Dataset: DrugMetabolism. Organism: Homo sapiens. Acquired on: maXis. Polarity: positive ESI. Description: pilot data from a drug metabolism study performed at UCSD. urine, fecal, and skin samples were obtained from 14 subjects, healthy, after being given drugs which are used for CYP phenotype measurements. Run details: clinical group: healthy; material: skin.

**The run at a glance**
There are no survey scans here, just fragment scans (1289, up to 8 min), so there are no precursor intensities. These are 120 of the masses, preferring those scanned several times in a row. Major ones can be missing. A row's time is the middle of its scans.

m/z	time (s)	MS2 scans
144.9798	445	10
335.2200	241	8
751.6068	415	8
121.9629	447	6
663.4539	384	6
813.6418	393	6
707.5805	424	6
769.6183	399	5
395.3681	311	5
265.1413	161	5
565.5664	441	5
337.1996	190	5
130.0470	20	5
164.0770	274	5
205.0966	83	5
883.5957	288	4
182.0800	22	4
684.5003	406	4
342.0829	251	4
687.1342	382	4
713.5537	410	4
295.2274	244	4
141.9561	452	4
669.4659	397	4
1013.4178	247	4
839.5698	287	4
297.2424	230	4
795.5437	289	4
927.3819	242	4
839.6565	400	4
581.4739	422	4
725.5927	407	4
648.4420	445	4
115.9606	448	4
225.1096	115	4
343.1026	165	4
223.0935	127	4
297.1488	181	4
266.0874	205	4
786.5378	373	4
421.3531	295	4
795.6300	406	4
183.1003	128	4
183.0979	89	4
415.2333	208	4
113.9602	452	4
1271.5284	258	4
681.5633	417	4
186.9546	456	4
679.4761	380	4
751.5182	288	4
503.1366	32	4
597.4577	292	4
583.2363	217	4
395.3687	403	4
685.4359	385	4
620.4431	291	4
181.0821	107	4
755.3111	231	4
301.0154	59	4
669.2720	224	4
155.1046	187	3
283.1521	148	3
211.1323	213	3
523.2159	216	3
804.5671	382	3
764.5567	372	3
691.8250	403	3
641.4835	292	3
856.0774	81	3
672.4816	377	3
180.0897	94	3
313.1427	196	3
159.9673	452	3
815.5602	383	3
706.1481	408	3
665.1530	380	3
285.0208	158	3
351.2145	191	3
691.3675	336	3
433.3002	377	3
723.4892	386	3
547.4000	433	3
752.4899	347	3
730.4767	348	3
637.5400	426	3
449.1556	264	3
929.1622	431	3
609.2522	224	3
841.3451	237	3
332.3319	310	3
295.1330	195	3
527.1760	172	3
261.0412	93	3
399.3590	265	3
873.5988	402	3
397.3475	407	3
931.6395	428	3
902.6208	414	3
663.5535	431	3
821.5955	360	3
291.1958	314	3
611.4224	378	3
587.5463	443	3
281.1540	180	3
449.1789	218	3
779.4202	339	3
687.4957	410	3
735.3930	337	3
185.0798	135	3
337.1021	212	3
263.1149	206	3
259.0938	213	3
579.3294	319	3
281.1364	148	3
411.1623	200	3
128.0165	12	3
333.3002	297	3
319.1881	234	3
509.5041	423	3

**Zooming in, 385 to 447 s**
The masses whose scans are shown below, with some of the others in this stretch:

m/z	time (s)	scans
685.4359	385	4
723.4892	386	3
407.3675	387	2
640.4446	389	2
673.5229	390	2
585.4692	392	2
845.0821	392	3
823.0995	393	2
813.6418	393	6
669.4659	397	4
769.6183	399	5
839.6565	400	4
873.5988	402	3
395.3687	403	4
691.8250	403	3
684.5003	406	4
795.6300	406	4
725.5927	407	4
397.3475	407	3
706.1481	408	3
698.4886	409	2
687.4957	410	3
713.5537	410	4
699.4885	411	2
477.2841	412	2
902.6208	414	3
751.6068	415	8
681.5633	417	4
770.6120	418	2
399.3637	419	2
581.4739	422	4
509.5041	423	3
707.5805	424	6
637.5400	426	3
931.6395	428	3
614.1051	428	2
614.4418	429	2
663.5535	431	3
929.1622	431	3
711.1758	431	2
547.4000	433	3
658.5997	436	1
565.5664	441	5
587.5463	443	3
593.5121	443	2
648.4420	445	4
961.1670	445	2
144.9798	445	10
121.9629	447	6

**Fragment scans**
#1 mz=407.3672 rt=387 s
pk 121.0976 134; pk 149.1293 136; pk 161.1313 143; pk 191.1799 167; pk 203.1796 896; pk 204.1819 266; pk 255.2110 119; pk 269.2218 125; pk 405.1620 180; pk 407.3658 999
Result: The ion is C30H47+. Confidence 0.91.
Assigned peaks: 407.3658 C30H47+ precursor; 255.2110 C19H27+; 203.1796 C15H23+; 191.1799 C14H23+; 161.1313 C12H17+

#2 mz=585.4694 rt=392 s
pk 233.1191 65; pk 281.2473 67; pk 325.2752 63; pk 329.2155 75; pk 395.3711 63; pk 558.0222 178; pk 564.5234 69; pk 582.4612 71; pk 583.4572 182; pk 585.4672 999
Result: Ion formula probably C32H66NaO7+. This ion alone may not settle the call.

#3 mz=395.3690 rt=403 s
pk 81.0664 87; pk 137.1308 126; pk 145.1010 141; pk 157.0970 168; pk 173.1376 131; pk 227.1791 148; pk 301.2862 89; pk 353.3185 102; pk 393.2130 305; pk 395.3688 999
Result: Ion formula probably C29H47+. A better scan would help confirm this.

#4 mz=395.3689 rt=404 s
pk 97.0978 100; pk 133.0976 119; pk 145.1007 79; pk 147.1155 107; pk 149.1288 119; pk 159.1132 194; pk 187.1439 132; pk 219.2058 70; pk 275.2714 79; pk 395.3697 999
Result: Ion formula probably C29H47+. A better scan would help confirm this.

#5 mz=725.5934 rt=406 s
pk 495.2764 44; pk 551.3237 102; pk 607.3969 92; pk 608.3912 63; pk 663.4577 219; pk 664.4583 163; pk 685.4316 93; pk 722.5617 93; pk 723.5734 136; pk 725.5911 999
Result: Unknown.

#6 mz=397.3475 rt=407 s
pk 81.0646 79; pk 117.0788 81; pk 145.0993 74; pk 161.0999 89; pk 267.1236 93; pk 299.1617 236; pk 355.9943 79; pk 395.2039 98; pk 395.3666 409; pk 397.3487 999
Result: Ion formula probably C28H45O+. A better scan would help confirm this.

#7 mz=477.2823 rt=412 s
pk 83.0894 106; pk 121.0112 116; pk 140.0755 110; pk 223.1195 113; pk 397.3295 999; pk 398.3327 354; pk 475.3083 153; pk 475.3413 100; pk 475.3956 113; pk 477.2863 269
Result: Ion formula probably C22H46NaO7S+. A better scan would help confirm this. Confidence 0.60.
Assigned peaks: 477.2863 C22H46NaO7S+ precursor; 397.3295 C22H46NaO4+ loss of SO3
Chance of each structure for C22H46O7S [M+Na]+: 2-[2-(2-hexadecoxyethoxy)ethoxy]ethyl hydrogen sulfate, CCCCCCCCCCCCCCCCOCCOCCOCCOS(=O)(=O)O (0.28); none of these (0.72)

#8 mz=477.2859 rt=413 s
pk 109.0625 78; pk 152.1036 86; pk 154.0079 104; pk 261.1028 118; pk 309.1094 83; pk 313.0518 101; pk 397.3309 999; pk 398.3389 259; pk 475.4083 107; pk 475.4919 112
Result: Ion formula probably C22H46NaO7S+. A better scan would help confirm this. Confidence 0.72.
Assigned peaks: 397.3309 C22H46NaO4+ loss of SO3; 109.0625 C5H10NaO+
Chance of each structure for C22H46O7S [M+Na]+: 2-[2-(2-hexadecoxyethoxy)ethoxy]ethyl hydrogen sulfate, CCCCCCCCCCCCCCCCOCCOCCOCCOS(=O)(=O)O (0.32); none of these (0.68)

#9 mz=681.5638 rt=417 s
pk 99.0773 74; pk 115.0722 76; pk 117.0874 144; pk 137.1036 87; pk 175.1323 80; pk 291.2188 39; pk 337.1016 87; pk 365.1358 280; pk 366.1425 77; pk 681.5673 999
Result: No annotation.

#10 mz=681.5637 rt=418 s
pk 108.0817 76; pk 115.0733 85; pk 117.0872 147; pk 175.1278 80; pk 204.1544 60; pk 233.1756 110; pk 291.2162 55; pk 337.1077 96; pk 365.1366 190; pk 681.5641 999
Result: By mass alone: 108.0817 C7H10N+.

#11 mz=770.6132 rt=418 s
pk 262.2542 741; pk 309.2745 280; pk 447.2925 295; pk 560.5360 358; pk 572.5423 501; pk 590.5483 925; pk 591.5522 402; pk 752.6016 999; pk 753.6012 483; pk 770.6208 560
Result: Ion C44H84NO9+, likely [M+H]+ of C44H83NO9; structure open. Confidence 0.89. Class: Sphingolipids.
Assigned peaks: 752.6016 C44H82NO8+ loss of H2O; 590.5483 C38H72NO3+; 572.5423 C38H70NO2+; 560.5360 C37H70NO2+; 447.2925 C23H43O8+; 309.2745 C20H37O2+; 262.2542 C18H32N+

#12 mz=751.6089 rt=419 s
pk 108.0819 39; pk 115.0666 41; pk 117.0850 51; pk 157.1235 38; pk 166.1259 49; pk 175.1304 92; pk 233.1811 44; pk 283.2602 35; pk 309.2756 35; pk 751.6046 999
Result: By mass alone: 108.0819 C7H10N+.

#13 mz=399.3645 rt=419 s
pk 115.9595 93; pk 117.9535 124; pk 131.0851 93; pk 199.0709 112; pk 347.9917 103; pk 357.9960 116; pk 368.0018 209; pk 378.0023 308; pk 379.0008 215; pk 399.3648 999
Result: Ion formula probably C28H47O+. A better scan would help confirm this.

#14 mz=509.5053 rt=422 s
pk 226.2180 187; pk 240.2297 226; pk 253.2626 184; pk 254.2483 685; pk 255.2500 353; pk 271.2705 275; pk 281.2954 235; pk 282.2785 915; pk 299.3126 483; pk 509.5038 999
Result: Ion C32H65N2O2+, likely [M+H]+ of C32H64N2O2; structure open. Confidence 0.87. Class: Fatty Acyls. A better scan would help confirm this.
Assigned peaks: 509.5038 C32H65N2O2+ precursor; 282.2785 C18H36NO+; 281.2954 C18H37N2+; 271.2705 C16H35N2O+; 254.2483 C16H32NO+; 253.2626 C16H33N2+; 240.2297 C15H30NO+
Chance of each structure for C32H64N2O2 [M+H]+: N-[2-(tetradecanoylamino)ethyl]hexadecanamide, CCCCCCCCCCCCCCCC(=O)NCCNC(=O)CCCCCCCCCCCCC (0.41); none of these (0.59)

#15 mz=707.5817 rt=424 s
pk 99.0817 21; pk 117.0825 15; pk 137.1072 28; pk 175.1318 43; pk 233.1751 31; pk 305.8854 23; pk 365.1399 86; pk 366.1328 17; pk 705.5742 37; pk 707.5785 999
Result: By mass alone: 137.1072 C8H13N2+, 99.0817 C6H11O+.

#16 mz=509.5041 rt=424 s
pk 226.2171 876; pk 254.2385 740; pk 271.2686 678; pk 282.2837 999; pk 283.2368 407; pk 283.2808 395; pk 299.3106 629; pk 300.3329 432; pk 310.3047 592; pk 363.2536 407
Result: The ion is C32H65N2O2+. A better scan would help confirm this.

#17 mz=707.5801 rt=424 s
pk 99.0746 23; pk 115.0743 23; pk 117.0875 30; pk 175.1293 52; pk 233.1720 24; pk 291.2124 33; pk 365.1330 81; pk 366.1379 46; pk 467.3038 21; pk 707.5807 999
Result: Unknown.

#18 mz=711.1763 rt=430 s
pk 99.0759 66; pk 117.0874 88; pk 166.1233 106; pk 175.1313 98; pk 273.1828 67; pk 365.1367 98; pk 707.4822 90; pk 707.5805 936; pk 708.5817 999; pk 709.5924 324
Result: By mass alone: 166.1233 C10H16NO+.

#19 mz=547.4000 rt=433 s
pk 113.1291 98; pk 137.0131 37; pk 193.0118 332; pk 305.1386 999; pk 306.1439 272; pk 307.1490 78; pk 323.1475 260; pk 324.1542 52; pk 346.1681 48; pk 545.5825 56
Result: Ion C33H55O6+, likely [M+H]+ of C33H54O6; structure open. Confidence 0.93. Class: Benzene and substituted derivatives.
Assigned peaks: 323.1475 C17H23O6+; 305.1386 C17H21O5+; 193.0118 C9H5O5+

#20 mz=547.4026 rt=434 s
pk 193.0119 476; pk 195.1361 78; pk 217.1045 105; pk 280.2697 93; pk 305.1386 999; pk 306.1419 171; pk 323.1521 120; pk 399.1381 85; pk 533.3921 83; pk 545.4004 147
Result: Ion C33H55O6+, likely [M+H]+ of C33H54O6; structure open. Confidence 0.76. Class: Benzene and substituted derivatives.
Assigned peaks: 305.1386 C17H21O5+; 217.1045 C10H17O5+; 195.1361 C12H19O2+; 193.0119 C9H5O5+
Chance of each structure for C33H54O6 [M+H]+: Tris(2-ethylhexyl)trimellitate, CCCCC(CC)COC(=O)c1ccc(C(=O)OCC(CC)CCCC)c(C(=O)OCC(CC)CCCC)c1 (0.22); trioctyl benzene-1,2,4-tricarboxylate, CCCCCCCCOC(=O)c1ccc(C(=O)OCCCCCCCC)c(C(=O)OCCCCCCCC)c1 (0.10); none of these (0.68)

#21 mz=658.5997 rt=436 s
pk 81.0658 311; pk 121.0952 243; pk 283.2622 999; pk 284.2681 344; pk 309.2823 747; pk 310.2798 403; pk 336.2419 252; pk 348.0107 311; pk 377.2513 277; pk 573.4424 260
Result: By mass alone: 121.0952 C4H13N2O2+.

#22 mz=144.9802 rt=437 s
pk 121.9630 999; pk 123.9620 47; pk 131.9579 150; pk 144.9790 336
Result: Likely inorganic or metal-containing ion. A better scan would help confirm this. Confidence 0.58.

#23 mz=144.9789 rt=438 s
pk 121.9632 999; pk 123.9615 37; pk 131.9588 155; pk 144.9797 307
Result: Likely inorganic or metal-containing ion. A better scan would help confirm this. Confidence 0.72.

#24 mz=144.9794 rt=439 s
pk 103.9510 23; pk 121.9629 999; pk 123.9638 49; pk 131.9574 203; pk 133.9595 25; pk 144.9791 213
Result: Likely inorganic or metal-containing ion. A better scan would help confirm this. Confidence 0.63.

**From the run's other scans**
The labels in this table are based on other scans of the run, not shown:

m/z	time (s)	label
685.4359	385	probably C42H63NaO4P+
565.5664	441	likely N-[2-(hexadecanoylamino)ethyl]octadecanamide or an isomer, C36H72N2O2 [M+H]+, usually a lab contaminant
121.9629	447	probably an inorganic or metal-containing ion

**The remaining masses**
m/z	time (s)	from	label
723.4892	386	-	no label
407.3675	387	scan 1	C30H47+
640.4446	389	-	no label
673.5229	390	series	likely a PEG-type polymer or detergent, one of a series 44.026 Da apart in neutral mass
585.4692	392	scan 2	tentatively C32H66NaO7+, in a PEG-type series, so probably a contaminant
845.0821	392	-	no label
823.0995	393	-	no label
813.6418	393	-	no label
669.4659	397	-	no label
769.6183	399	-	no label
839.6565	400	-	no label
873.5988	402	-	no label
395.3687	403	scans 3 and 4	tentatively C29H47+
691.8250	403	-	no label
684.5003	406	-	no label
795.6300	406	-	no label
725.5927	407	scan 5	no label
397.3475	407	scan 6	tentatively C28H45O+
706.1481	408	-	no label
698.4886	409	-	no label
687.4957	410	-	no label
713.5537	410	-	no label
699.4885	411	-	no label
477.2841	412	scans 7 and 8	tentatively C22H46NaO7S+
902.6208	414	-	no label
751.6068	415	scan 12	no label
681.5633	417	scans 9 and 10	no label
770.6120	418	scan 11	probably C44H83NO9 [M+H]+
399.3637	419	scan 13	tentatively C28H47O+
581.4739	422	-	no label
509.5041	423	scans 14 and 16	probably C32H64N2O2 [M+H]+
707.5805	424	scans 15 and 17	no label
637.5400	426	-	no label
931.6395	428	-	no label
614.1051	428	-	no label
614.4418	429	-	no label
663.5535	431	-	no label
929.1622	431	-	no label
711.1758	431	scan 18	no label
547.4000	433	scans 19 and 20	probably C33H54O6 [M+H]+
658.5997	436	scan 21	no label
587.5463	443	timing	probably [M+Na]+ of the molecule that gives 565.5664 (likely N-[2-(hexadecanoylamino)ethyl]octadecanamide or an isomer), usually a lab contaminant
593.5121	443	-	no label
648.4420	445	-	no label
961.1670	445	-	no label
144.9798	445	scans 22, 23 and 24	probably an inorganic or metal-containing ion

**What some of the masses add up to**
- At 441 s, 2 masses probably come from one molecule, likely N-[2-(hexadecanoylamino)ethyl]octadecanamide or an isomer (C36H72N2O2), usually a lab contaminant: 565.5664 [M+H]+ and 587.5463 [M+Na]+.